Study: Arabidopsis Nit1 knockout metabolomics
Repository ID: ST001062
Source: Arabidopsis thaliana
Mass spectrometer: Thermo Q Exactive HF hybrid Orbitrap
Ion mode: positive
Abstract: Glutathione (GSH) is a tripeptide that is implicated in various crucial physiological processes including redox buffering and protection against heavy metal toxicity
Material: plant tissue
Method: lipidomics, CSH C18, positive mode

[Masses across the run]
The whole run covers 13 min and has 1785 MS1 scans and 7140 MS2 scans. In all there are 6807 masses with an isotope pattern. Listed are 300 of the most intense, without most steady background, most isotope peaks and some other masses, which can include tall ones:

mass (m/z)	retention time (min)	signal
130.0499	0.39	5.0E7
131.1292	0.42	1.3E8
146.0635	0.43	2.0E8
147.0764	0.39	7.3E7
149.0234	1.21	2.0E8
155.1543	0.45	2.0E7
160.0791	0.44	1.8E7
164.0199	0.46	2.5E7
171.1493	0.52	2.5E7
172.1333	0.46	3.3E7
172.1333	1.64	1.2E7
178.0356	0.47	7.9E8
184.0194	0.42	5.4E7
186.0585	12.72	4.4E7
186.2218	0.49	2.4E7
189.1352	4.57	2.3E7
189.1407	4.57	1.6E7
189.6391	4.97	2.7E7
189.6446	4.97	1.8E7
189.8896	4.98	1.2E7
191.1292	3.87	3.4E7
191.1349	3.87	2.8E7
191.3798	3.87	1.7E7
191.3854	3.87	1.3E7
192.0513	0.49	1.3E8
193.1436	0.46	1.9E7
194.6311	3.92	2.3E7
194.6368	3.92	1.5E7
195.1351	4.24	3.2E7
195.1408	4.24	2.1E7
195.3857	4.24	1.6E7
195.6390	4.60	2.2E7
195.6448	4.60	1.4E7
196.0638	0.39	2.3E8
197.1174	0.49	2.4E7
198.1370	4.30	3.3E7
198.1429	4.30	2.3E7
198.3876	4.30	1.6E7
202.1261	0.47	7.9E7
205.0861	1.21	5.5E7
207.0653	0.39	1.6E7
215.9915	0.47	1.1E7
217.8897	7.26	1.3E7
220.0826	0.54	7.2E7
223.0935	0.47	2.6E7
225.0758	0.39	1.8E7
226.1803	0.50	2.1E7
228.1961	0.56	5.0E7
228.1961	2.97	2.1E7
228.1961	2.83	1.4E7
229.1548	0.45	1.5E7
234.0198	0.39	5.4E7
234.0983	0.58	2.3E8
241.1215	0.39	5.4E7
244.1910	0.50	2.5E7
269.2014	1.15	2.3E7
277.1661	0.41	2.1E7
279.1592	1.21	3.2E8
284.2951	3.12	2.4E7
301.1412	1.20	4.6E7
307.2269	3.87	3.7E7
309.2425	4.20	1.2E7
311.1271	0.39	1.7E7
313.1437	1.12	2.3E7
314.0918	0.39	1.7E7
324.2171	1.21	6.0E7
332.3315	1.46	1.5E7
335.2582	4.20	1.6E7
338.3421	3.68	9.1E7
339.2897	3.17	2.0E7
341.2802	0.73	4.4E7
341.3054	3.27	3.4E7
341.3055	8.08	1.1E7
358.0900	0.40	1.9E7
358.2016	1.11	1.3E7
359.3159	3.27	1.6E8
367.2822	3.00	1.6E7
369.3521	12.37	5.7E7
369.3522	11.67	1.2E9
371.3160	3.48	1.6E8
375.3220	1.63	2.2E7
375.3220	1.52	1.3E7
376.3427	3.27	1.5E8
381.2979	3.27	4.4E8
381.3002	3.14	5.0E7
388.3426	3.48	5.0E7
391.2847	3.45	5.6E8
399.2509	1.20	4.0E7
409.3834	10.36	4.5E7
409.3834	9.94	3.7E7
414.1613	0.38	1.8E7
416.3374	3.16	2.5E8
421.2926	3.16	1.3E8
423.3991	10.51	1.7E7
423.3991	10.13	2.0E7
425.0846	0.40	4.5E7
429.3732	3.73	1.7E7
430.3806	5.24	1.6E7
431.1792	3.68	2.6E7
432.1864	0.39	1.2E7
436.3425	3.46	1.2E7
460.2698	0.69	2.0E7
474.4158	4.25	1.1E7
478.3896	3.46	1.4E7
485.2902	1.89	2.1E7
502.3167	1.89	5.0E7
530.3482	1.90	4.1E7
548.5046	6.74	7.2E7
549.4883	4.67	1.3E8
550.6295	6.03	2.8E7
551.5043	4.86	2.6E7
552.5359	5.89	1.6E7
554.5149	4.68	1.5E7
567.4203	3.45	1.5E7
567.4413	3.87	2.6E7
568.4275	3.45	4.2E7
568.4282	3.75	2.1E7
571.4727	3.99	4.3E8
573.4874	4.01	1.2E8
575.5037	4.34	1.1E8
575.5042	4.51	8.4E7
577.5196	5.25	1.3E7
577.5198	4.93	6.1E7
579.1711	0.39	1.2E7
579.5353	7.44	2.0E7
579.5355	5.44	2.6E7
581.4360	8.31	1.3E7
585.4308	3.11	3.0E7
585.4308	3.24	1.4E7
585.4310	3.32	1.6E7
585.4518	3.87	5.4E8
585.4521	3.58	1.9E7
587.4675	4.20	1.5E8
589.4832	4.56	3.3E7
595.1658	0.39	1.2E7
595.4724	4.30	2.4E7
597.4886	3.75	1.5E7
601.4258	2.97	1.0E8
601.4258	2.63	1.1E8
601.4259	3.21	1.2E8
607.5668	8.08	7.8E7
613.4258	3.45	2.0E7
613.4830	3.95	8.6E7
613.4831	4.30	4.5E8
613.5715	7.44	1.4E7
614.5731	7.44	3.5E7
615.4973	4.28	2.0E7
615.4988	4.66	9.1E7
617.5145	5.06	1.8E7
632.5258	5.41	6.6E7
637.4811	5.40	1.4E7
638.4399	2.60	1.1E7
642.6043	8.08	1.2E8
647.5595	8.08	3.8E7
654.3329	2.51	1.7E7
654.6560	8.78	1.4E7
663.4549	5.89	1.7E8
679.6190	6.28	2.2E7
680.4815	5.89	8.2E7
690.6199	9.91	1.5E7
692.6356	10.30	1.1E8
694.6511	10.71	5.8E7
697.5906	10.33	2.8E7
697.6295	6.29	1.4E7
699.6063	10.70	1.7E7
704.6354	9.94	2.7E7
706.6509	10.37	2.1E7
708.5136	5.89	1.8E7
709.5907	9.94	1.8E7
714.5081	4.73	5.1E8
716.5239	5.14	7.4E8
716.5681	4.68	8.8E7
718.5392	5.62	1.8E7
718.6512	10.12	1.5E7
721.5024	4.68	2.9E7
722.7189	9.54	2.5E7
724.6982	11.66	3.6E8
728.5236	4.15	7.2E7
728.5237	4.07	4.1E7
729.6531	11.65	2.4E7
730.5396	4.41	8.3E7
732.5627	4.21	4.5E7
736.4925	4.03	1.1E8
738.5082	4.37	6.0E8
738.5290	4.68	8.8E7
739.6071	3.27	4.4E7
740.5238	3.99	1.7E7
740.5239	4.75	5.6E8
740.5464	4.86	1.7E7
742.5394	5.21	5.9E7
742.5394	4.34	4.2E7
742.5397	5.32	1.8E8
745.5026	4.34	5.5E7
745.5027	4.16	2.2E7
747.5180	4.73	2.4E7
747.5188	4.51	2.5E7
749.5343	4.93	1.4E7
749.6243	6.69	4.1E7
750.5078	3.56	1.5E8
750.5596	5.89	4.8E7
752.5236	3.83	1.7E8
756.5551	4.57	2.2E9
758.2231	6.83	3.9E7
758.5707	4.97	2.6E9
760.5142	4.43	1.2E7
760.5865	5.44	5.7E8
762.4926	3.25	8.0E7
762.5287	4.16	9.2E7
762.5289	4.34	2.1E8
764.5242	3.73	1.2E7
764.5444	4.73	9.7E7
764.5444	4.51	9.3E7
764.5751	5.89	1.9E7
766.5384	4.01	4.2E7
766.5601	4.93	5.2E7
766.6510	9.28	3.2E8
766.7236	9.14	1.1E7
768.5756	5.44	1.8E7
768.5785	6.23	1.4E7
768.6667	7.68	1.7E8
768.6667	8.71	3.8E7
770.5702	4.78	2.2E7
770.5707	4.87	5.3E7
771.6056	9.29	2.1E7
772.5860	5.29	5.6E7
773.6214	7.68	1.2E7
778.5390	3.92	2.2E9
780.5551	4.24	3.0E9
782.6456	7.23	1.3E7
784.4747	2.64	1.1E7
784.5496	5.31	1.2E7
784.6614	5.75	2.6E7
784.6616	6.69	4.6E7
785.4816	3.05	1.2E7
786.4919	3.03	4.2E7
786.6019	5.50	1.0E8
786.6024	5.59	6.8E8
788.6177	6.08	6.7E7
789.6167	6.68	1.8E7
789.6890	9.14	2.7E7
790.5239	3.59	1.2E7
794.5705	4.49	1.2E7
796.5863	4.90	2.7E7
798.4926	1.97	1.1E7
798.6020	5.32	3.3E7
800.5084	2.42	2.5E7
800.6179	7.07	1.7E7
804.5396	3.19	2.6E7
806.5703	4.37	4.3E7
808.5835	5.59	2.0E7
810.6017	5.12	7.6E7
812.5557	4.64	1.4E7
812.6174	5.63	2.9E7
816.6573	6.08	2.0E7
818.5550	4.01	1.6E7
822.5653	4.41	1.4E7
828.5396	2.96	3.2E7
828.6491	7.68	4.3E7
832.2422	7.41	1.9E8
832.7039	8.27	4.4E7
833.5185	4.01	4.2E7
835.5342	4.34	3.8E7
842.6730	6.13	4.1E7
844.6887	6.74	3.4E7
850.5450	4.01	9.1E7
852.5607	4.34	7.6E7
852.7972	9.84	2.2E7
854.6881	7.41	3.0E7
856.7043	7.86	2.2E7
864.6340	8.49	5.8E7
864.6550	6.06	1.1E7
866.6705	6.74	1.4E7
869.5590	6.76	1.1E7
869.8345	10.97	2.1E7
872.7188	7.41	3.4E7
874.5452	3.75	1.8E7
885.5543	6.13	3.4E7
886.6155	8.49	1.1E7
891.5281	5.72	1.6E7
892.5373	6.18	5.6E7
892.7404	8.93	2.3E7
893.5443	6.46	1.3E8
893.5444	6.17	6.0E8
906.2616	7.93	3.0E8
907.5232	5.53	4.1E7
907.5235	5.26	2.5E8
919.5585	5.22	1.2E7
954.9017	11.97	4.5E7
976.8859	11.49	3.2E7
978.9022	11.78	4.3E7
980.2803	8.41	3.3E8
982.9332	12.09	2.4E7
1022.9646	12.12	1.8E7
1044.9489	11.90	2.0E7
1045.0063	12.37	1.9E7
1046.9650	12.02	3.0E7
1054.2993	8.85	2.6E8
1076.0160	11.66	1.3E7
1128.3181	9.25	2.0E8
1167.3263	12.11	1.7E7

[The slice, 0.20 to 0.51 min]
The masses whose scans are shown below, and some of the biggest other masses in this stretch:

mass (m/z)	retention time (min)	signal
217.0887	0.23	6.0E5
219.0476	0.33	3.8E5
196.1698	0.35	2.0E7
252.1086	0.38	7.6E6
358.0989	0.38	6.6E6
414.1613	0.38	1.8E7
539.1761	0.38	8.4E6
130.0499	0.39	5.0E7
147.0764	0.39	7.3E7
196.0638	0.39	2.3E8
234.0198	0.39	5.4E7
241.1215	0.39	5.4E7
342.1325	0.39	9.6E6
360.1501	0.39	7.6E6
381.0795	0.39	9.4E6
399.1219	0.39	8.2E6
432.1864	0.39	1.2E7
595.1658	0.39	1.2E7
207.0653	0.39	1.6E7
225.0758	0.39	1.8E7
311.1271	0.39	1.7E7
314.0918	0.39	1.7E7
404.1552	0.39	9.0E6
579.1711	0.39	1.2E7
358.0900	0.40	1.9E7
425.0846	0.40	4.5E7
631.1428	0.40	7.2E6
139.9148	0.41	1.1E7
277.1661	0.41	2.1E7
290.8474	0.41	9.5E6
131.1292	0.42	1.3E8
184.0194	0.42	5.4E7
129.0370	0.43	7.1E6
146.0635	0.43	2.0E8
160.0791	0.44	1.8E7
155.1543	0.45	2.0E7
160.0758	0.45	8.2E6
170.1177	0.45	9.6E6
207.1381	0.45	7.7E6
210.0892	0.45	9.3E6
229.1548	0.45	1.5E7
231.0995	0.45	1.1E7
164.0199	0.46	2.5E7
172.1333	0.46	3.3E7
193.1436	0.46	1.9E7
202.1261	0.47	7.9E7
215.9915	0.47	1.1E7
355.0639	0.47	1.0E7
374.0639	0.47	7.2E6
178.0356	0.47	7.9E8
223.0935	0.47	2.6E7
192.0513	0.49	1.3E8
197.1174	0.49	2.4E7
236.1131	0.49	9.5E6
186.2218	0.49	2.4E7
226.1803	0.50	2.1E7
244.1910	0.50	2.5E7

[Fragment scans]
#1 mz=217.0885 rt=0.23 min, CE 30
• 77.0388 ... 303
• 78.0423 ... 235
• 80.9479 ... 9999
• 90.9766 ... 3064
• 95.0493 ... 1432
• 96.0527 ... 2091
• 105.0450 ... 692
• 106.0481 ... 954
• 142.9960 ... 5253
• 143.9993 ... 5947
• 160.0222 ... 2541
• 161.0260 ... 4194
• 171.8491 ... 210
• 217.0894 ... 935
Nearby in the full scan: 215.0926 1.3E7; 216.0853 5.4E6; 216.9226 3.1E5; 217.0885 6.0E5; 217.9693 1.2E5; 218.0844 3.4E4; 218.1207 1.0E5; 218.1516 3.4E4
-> Neutral losses: C4H8 to 161.0260. By mass alone: 95.0493 C6H7O+.

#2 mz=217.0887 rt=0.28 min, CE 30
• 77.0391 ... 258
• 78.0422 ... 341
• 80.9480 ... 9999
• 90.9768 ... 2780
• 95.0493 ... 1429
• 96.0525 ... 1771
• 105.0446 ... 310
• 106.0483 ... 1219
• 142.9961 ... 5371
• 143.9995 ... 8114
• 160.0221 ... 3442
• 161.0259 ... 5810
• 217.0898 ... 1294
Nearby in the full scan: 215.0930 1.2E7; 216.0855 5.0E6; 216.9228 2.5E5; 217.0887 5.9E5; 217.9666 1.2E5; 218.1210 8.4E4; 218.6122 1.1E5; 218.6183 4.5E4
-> Neutral losses: C4H8 to 161.0259. By mass alone: 95.0493 C6H7O+.

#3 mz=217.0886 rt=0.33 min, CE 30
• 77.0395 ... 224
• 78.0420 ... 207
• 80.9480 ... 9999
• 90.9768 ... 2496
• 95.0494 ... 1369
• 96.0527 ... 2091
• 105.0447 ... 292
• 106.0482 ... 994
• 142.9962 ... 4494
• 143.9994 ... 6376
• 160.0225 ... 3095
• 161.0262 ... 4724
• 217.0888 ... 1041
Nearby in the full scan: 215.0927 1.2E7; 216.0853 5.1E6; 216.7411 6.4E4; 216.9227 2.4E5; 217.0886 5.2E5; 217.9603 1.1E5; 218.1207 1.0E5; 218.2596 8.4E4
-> Neutral losses: C4H8 to 161.0262. By mass alone: 95.0494 C6H7O+.

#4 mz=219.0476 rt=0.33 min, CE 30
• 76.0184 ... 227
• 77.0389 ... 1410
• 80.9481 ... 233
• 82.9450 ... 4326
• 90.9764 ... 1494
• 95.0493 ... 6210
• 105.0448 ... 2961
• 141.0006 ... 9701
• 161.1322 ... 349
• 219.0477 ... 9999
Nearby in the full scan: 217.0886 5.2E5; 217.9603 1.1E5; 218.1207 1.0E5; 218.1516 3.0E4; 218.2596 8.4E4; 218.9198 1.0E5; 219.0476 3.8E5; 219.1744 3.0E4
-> Likely formula C12H10O2S ([M+H]+, ion C12H11O2S+). (p = 0.96). Likely class: Benzene and substituted derivatives.
Chance of each structure for C12H10O2S [M+H]+:
  43% Diphenylsulfone, O=S(=O)(c1ccccc1)c1ccccc1
  57% not listed
Peaks:
  219.0477 = precursor
  141.0006 = C6H5O2S+ (loss of C6H6)
  95.0493 = C6H7O+ (loss of C6H4OS)
  77.0389 = C6H5+ (loss of C6H6O2S)

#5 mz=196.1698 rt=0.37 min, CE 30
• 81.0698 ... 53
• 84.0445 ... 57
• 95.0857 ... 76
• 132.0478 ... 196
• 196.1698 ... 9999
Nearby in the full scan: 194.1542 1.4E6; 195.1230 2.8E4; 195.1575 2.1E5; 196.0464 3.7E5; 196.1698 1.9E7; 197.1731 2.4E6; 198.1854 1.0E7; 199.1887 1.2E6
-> Composition C12H22NO+; not identified further.

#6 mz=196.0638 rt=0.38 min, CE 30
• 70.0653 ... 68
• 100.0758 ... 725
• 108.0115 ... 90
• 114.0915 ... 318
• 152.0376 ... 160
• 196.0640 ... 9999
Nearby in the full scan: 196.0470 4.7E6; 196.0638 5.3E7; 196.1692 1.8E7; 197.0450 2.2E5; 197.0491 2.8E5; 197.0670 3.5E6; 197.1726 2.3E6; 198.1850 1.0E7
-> MES, C6H13NO4S, [M+H]+, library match (level 2). SMILES O=S(=O)(O)CCN1CCOCC1.
Peaks:
  196.0640 = precursor
  152.0376 = C4H10NO3S+ (loss of C2H4O)
  114.0915 = C6H12NO+ (*CCN1CCOCC1)
  108.0115 = C2H6NO2S+ (loss of C4H8O2)
  100.0758 = C5H10NO+ methylene-morpholinium
  70.0653 = C4H8N+ (loss of C2H6O4S)

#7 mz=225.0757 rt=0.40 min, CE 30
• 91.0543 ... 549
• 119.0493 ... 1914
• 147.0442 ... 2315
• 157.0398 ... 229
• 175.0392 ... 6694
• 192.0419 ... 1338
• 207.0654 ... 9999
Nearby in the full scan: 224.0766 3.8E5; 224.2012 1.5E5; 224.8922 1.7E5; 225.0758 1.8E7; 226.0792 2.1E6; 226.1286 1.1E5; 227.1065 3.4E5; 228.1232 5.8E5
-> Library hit: Sinapic acid; C11H12O5; [M+H]+; COc1cc(C=CC(=O)O)cc(OC)c1O. Class: Phenylpropanoids and polyketides / Cinnamic acids and derivatives.
Peaks:
  207.0654 = C11H11O4+ (loss of H2O)
  192.0419 = C10H8O4+•
  175.0392 = C10H7O3+
  147.0442 = C9H7O2+ coumaroyl acylium
  119.0493 = C8H7O+ (loss of C3H6O4)
  91.0543 = C7H7+ benzyl/tropylium

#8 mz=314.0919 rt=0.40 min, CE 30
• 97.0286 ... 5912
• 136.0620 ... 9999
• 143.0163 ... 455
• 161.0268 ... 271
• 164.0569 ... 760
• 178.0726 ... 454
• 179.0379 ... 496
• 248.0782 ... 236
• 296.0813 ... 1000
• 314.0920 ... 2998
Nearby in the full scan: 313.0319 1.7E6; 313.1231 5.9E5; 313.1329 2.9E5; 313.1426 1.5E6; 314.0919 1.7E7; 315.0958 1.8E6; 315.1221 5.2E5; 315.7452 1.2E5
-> 5'-Deoxy-5'-(methylsulfinyl)adenosine, C11H15N5O4S, [M+H]+, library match (level 2). SMILES CS(=O)CC1OC(n2cnc3c(N)ncnc32)C(O)C1O. Compound class: 5'-deoxyribonucleosides.
Peaks:
  314.0920 = precursor
  178.0726 = C7H8N5O+ (loss of C4H8O3S)
  164.0569 = C6H6N5O+ (loss of C5H10O3S)
  143.0163 = C6H7O2S+ (loss of C5H9N5O2)
  136.0620 = C5H6N5+ protonated adenine
  97.0286 = C5H5O2+

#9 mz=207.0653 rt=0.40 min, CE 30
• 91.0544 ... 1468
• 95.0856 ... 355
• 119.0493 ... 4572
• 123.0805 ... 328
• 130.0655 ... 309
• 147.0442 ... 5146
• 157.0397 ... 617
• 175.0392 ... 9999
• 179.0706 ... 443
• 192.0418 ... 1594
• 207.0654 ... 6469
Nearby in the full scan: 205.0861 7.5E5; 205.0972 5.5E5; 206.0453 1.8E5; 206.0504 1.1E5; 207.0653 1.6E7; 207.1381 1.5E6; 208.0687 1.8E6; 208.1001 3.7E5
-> Appears at about the same time as scan 7, and the two masses fit one molecule, C11H12O5, as [M+H]+ there and [M+H-H2O]+ here. The ion is then C11H11O4+.
Peaks:
  207.0654 = precursor
  192.0418 = C10H8O4+•
  179.0706 = C10H11O3+ (loss of CO)
  175.0392 = C10H7O3+ (loss of CH4O)
  147.0442 = C9H7O2+ (loss of C2H4O2)
  119.0493 = C8H7O+ (loss of C3H4O3)
  91.0544 = C7H7+ (loss of C4H4O4)

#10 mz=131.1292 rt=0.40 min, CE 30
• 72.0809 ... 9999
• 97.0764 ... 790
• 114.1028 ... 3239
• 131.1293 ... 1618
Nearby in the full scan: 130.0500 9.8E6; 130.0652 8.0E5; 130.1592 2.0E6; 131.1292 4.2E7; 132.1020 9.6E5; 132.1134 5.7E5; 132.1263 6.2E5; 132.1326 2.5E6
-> Best structure, with high confidence: Agmatine, N=C(N)NCCCCN (C5H14N4, [M+H]+). (p = 0.93). Likely class: Organonitrogen compounds.
Chance of each structure for C5H14N4 [M+H]+:
  93% Agmatine, N=C(N)NCCCCN
  7% not listed
Peaks:
  131.1293 = precursor
  114.1028 = C5H12N3+ (loss of NH3)
  72.0809 = C4H10N+ (*CCCCN)

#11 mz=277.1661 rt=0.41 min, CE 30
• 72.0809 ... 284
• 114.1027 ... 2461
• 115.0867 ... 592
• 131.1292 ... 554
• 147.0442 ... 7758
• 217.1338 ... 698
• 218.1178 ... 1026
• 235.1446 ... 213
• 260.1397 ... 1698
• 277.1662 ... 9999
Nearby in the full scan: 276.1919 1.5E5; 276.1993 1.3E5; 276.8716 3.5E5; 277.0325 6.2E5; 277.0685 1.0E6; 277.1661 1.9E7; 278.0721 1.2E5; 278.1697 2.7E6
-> Formula C14H20N4O2, ion [M+H]+. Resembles Coumaroyl agmatine (NC(N)=NCCCCNC(=O)C=Cc1ccc(O)cc1) but not peak for peak; possibly an isomer. Class: Phenylpropanoids and polyketides / Cinnamic acids and derivatives.
Peaks:
  277.1662 = precursor
  260.1397 = C14H18N3O2+ (loss of NH3)
  235.1446 = C13H19N2O2+ (loss of CH2N2)
  218.1178 = C13H16NO2+ (loss of CH5N3)
  217.1338 = C13H17N2O+ (loss of CH4N2O)
  147.0442 = C9H7O2+ (loss of C5H14N4)
  131.1292 = C5H15N4+ (loss of C9H6O2)
  115.0867 = C5H11N2O+ (loss of C9H10N2O)
  114.1027 = C5H12N3+ (loss of C9H9NO2)
  72.0809 = C4H10N+

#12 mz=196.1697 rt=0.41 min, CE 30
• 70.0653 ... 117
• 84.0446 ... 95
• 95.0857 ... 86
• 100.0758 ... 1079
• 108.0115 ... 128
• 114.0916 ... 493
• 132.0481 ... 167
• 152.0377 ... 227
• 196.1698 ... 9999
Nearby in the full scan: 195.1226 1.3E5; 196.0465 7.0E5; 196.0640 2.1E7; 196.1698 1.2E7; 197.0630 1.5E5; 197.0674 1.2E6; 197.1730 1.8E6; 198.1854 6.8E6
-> Composition C12H22NO+; not identified further. (p = 0.99).
Peaks:
  196.1698 = precursor
  114.0916 = C6H12NO+ (loss of C6H10)
  100.0758 = C5H10NO+ (loss of C7H12)
  95.0857 = C7H11+ (loss of C5H11NO)
  84.0446 = C4H6NO+ (loss of C8H16)
  70.0653 = C4H8N+ (loss of C8H14O)

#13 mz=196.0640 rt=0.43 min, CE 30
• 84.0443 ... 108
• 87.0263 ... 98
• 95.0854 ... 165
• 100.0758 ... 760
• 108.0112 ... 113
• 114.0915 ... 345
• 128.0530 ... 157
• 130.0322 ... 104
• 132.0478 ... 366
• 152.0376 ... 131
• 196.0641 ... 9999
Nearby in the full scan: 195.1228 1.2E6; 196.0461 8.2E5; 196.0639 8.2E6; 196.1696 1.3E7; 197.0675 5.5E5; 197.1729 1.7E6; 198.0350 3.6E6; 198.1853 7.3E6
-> Likely MES, O=S(=O)(O)CCN1CCOCC1 (C6H13NO4S, [M+H]+). (p = 0.74) The spectrum may be mixed.
Chance of each structure for C6H13NO4S [M+H]+:
  74% MES, O=S(=O)(O)CCN1CCOCC1
  7% CC(=O)CN(C)CCS(=O)(=O)O
  19% not listed
Peaks:
  196.0641 = precursor
  152.0376 = C4H10NO3S+ (loss of C2H4O)
  132.0478 = C5H10NOS+ (loss of CH2O2 + H2O)
  130.0322 = C5H8NOS+
  114.0915 = C6H12NO+ (*CCN1CCOCC1)
  108.0112 = C2H6NO2S+ (loss of C4H8O2)
  100.0758 = C5H10NO+ methylene-morpholinium
  87.0263 = C4H7S+ (loss of C2H7NO4)
  84.0443 = C4H6NO+

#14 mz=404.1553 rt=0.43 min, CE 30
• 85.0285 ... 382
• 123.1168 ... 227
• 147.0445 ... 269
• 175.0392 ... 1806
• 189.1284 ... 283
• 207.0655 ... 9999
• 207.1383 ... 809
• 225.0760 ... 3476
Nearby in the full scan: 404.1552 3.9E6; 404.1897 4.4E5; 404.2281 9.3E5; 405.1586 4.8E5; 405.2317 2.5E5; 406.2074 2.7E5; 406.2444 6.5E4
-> Likely formula C17H22O10 ([M+NH4]+, ion C17H26NO10+). (p = 0.99).
Chance of each structure for C17H22O10 [M+NH4]+:
  44% Sinapic acid O-glucoside, COc1cc(C=CC(=O)O)cc(OC)c1OC1OC(CO)C(O)C(O)C1O
  40% Sinapoylhexoside, COc1cc(C=CC(=O)OC2OC(CO)C(O)C(O)C2O)cc(OC)c1O
  16% not listed
Peaks:
  225.0760 = C11H13O5+ (loss of C6H13NO5)
  207.1383 = C13H19O2+ (loss of C4H7NO8)
  207.0655 = C11H11O4+ (loss of C6H15NO6)
  175.0392 = C10H7O3+

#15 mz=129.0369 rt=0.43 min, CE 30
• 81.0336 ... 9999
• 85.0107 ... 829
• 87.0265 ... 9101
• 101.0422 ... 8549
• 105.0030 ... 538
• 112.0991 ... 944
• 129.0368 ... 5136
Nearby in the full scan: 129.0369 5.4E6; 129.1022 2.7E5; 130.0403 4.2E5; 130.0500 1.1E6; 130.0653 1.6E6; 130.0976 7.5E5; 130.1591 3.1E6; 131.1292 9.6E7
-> Composition C6H9OS+; not identified further. (p = 0.99).
Peaks:
  129.0368 = precursor
  101.0422 = C5H9S+ (loss of CO)
  87.0265 = C4H7S+ (loss of C2H2O)
  85.0107 = C4H5S+ (loss of C2H4O)
  81.0336 = C5H5O+ (loss of CH4S)

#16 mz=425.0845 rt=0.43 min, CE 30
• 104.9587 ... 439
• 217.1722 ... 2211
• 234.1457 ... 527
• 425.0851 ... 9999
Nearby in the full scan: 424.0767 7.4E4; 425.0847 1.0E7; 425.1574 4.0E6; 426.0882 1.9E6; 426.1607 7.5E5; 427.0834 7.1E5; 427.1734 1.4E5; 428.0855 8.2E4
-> Comes out with scan 14, and the two masses fit one molecule, C17H22O10, as [M+NH4]+ there and [M+K]+ here. That would make the ion C17H22KO10+.

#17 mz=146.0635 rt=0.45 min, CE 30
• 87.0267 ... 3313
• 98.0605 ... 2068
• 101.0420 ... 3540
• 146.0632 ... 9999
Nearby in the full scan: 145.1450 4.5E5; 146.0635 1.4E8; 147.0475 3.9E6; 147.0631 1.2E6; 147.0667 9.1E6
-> Composition C6H12NOS+; not identified further. (p = 0.99).
Chance of each structure for C6H11NOS [M+H]+:
  8% 5-(methylsulfanylmethyl)pyrrolidin-2-one, CSCC1CCC(=O)N1
  3% 4-(methylsulfanylmethyl)pyrrolidin-2-one, CSCC1CNC(=O)C1
  89% not listed
Peaks:
  146.0632 = precursor
  101.0420 = C5H9S+ (loss of CH3NO)
  98.0605 = C5H8NO+ (loss of CH4S)
  87.0267 = C4H7S+ (loss of C2H5NO)

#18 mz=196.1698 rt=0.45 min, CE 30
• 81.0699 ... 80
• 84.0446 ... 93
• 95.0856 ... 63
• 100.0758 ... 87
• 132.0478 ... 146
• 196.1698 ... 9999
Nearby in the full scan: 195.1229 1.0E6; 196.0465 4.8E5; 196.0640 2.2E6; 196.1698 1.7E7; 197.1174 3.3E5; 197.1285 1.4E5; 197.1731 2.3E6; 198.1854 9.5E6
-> Composition C12H22NO+; not identified further. (p = 0.98).
Peaks:
  196.1698 = precursor
  100.0758 = C5H10NO+ (loss of C7H12)
  95.0856 = C7H11+ (loss of C5H11NO)
  84.0446 = C4H6NO+ (loss of C8H16)
  81.0699 = C6H9+ (loss of C6H13NO)

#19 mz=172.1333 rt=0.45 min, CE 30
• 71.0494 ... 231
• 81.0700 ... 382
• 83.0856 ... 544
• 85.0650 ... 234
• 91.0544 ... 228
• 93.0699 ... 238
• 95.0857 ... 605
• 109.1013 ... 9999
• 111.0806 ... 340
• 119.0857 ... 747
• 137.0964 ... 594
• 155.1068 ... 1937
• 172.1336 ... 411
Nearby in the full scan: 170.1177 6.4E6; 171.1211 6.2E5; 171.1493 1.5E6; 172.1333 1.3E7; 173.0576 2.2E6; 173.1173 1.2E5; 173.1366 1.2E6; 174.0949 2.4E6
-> Likely formula C9H14O2 ([M+NH4]+, ion C9H18NO2+). (p = 0.83).
Peaks:
  172.1336 = precursor
  155.1068 = C9H15O2+ (loss of NH3)
  137.0964 = C9H13O+ (loss of H2O + NH3)
  119.0857 = C9H11+ (loss of 2 H2O + NH3)
  109.1013 = C8H13+ (loss of CH5NO2)
  95.0857 = C7H11+ (loss of C2H7NO2)
  83.0856 = C6H11+ (loss of C3H7NO2)

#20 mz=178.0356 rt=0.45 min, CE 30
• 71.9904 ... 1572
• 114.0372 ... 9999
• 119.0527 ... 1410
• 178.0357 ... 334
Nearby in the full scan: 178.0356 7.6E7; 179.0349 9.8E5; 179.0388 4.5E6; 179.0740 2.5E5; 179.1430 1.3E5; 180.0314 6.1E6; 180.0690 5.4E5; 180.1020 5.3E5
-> Composition C6H12NOS2+; not identified further. (p = 1.00). Likely class: Sulfoxides. Possibly formed in the source.
Peaks:
  178.0357 = precursor
  119.0527 = C5H11OS+ (loss of CHNS)
  114.0372 = C5H8NS+ (loss of CH4OS)
  71.9904 = C2H2NS+ (loss of C4H10OS)

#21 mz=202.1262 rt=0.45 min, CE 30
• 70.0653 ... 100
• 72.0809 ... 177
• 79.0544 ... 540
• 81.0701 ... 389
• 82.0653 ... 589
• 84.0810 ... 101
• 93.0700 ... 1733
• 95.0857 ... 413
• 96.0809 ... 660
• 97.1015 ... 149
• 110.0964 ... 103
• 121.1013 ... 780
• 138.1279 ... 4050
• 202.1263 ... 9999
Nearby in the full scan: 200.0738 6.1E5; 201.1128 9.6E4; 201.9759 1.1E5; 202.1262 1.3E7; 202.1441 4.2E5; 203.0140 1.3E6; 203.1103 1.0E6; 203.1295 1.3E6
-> [M+H]+, C10H19NOS, CS(=O)CCCCCCCCC#N, 9-methanesulfinylnonanenitrile [level 2].
Peaks:
  202.1263 = precursor
  138.1279 = C9H16N+ (*CCCCCCCCC#N)
  121.1013 = C9H13+
  96.0809 = C6H10N+ (*CCCCCC#N)
  95.0857 = C7H11+ (loss of C3H9NOS)
  93.0700 = C7H9+
  82.0653 = C5H8N+ (*CCCCC#N)
  81.0701 = C6H9+ (loss of C4H11NOS)
  79.0544 = C6H7+

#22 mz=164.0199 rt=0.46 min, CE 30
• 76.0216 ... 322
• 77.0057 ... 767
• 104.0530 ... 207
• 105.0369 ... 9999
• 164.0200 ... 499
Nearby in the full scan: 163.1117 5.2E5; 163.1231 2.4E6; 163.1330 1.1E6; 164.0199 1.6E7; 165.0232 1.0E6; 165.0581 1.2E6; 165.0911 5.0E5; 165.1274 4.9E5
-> Composition C5H10NOS2+; not identified further. (p = 0.99).
Peaks:
  164.0200 = precursor
  105.0369 = C4H9OS+ (loss of CHNS)
  77.0057 = C2H5OS+ (loss of C3H5NS)

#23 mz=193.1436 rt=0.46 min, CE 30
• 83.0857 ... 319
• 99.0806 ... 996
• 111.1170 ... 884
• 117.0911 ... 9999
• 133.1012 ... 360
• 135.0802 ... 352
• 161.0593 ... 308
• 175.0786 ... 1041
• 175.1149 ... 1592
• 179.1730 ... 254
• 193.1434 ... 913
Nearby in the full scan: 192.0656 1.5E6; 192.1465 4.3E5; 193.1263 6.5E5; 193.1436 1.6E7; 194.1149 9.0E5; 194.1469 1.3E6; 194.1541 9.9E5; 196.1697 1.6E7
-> Likely formula C9H20O4 ([M+H]+, ion C9H21O4+). (p = 0.90). Likely class: Organooxygen compounds.
Peaks:
  193.1434 = precursor
  117.0911 = C6H13O2+ (loss of C3H8O2)
  111.1170 = C8H15+
  99.0806 = C6H11O+

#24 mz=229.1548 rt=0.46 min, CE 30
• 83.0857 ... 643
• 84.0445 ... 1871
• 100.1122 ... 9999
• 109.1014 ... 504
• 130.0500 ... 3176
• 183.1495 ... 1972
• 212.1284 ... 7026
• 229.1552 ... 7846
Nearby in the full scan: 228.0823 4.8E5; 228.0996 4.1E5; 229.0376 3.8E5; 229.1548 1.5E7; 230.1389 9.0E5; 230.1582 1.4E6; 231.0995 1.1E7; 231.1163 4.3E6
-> Likely formula C11H20N2O3 ([M+H]+, ion C11H21N2O3+). (p = 0.99). Likely class: Carboxylic acids and derivatives.
Chance of each structure for C11H20N2O3 [M+H]+:
  49% 2-amino-5-(cyclohexylamino)-5-oxopentanoic acid, NC(CCC(=O)NC1CCCCC1)C(=O)O
  51% not listed
Peaks:
  229.1552 = precursor
  212.1284 = C11H18NO3+ (loss of NH3)
  183.1495 = C10H19N2O+ (loss of CH2O2)
  130.0500 = C5H8NO3+ (loss of C6H13N)
  109.1014 = C8H13+ (loss of C3H8N2O3)
  100.1122 = C6H14N+ (loss of C5H7NO3)
  84.0445 = C4H6NO+ (loss of C7H15NO2)
  83.0857 = C6H11+ (loss of C5H10N2O3)

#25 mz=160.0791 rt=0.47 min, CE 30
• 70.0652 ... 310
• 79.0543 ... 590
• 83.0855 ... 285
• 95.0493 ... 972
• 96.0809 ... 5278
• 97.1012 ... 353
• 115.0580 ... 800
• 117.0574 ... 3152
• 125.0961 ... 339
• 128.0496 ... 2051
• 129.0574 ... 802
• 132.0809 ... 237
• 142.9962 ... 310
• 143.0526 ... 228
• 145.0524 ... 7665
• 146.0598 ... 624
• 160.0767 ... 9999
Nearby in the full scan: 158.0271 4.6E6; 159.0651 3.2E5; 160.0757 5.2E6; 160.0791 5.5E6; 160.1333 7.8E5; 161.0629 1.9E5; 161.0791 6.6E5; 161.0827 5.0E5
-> By mass alone: 96.0809 C6H10N+. The spectrum may be mixed.

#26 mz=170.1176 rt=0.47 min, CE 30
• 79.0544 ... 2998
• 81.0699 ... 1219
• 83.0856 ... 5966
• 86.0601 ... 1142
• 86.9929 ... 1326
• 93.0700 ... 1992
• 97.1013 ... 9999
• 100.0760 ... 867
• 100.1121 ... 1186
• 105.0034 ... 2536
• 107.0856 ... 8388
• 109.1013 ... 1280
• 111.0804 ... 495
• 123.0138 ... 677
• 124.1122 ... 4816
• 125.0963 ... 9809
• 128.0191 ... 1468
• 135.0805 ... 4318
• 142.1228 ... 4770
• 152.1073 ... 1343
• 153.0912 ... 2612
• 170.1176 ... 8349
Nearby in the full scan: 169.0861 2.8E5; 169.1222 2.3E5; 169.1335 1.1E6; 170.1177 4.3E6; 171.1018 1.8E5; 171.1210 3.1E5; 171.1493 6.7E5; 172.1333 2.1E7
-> Composition C9H16NO2+; not identified further. (p = 1.00).
Peaks:
  170.1176 = precursor
  153.0912 = C9H13O2+ (loss of NH3)
  152.1073 = C9H14NO+ (loss of H2O)
  142.1228 = C8H16NO+ (loss of CO)
  135.0805 = C9H11O+ (loss of H2O + NH3)
  125.0963 = C8H13O+ (loss of CH3NO)
  124.1122 = C8H14N+ (loss of CH2O2)
  111.0804 = C7H11O+ (loss of C2H5NO)
  109.1013 = C8H13+ (loss of CH3NO2)
  107.0856 = C8H11+ (loss of CH5NO2)
  100.1121 = C6H14N+ (loss of C3H2O2)
  100.0760 = C5H10NO+ (loss of C4H6O)
  97.1013 = C7H13+ (loss of C2H3NO2)
  93.0700 = C7H9+ (loss of C2H7NO2)
  86.0601 = C4H8NO+ (loss of C5H8O)
  83.0856 = C6H11+ (loss of C3H5NO2)
  81.0699 = C6H9+ (loss of C3H7NO2)
  79.0544 = C6H7+ (loss of C3H9NO2)

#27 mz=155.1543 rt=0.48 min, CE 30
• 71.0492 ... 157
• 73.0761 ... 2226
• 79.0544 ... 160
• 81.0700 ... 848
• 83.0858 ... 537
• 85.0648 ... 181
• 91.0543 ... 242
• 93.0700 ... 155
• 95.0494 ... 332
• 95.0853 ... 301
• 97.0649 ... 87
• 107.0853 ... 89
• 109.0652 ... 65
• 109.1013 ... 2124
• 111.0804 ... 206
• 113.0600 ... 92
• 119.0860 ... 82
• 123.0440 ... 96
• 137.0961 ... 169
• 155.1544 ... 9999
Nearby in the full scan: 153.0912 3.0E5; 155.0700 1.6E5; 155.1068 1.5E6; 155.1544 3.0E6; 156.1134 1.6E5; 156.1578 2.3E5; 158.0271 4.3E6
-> Likely formula C9H18N2 ([M+H]+, ion C9H19N2+). (p = 0.83). Likely class: Organonitrogen compounds.
Peaks:
  155.1544 = precursor
  109.1013 = C8H13+ (loss of CH6N2)
  95.0853 = C7H11+ (loss of C2H8N2)
  83.0858 = C6H11+ (loss of C3H8N2)
  81.0700 = C6H9+ (loss of C3H10N2)
  79.0544 = C6H7+
  73.0761 = C3H9N2+ (loss of C6H10)

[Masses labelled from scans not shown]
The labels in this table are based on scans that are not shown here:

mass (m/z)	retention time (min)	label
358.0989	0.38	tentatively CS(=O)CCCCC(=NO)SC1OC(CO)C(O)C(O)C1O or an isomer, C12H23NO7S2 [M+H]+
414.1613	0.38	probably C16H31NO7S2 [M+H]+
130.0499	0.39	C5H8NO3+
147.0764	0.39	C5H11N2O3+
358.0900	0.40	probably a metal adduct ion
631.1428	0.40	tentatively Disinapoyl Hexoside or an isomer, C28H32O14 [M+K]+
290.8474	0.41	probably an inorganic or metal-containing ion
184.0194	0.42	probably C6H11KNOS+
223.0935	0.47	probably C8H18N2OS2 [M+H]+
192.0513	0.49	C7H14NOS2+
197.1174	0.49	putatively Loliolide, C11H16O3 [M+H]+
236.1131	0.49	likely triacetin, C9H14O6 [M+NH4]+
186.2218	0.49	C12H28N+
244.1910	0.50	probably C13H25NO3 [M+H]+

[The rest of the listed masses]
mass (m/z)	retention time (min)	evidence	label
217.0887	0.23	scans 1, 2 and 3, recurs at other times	unassigned (perhaps background, or a peak's tail)
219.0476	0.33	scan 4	probably C12H10O2S [M+H]+
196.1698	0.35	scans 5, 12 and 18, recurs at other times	probably C12H22NO+ (perhaps background, or a peak's tail)
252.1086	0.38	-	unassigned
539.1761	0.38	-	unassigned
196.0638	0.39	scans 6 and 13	putatively MES, C6H13NO4S [M+H]+, usually a lab contaminant
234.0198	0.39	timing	probably [M+K]+ of the molecule that gives 196.0638 (putatively MES), usually a lab contaminant
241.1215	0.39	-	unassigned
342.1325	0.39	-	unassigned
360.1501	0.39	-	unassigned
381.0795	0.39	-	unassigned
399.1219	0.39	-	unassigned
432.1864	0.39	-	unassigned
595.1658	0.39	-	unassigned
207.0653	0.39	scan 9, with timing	probably [M+H-H2O]+ of the molecule that gives 225.0758 (putatively Sinapic acid)
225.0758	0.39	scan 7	putatively Sinapic acid, C11H12O5 [M+H]+
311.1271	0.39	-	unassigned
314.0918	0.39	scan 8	putatively 5'-Deoxy-5'-(methylsulfinyl)adenosine, C11H15N5O4S [M+H]+
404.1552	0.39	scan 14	probably C17H22O10 [M+NH4]+
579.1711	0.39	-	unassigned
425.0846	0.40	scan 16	probably C17H22KO10+
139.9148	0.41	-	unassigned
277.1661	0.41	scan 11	tentatively Coumaroyl agmatine or an isomer, C14H20N4O2 [M+H]+
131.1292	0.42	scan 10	Agmatine, C5H14N4 [M+H]+
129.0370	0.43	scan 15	C6H9OS+
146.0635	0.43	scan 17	C6H12NOS+
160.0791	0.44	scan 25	unassigned
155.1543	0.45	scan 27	probably C9H18N2 [M+H]+
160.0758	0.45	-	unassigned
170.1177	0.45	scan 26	C9H16NO2+
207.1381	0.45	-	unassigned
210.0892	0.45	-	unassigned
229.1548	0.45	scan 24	probably C11H20N2O3 [M+H]+
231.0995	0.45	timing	probably [M+K]+ of the molecule that gives 193.1436 (C9H20O4)
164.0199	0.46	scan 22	C5H10NOS2+
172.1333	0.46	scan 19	probably C9H14O2 [M+NH4]+
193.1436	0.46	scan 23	probably C9H20O4 [M+H]+
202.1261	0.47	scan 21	putatively 9-methanesulfinylnonanenitrile, C10H19NOS [M+H]+
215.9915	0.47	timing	probably [M+K]+ of the molecule that gives 178.0356 (C6H11NOS2)
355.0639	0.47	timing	probably [2M+H]+ of the molecule that gives 178.0356 (C6H11NOS2)
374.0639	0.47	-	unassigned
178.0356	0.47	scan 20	C6H12NOS2+, which with 215.9915 and 355.0639 fits [M+H]+ of C6H11NOS2
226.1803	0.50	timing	probably [M+H-H2O]+ of the molecule that gives 244.1910 (C13H25NO3)

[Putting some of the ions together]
- At 0.39 min, 2 masses probably come from one molecule, putatively MES (C6H13NO4S), usually a lab contaminant: 196.0638 [M+H]+ and 234.0198 [M+K]+.
- At 0.39 min, 2 masses probably come from one molecule, putatively Sinapic acid (C11H12O5): 225.0758 [M+H]+ and 207.0653 [M+H-H2O]+.
- At 0.46 min, 2 masses probably come from one molecule, C9H20O4: 193.1436 [M+H]+ and 231.0995 [M+K]+.
- At 0.47 min, 3 masses probably come from one molecule, C6H11NOS2: 178.0356 [M+H]+, 215.9915 [M+K]+ and 355.0639 [2M+H]+.
- At 0.50 min, 2 masses probably come from one molecule, C13H25NO3: 244.1910 [M+H]+ and 226.1803 [M+H-H2O]+.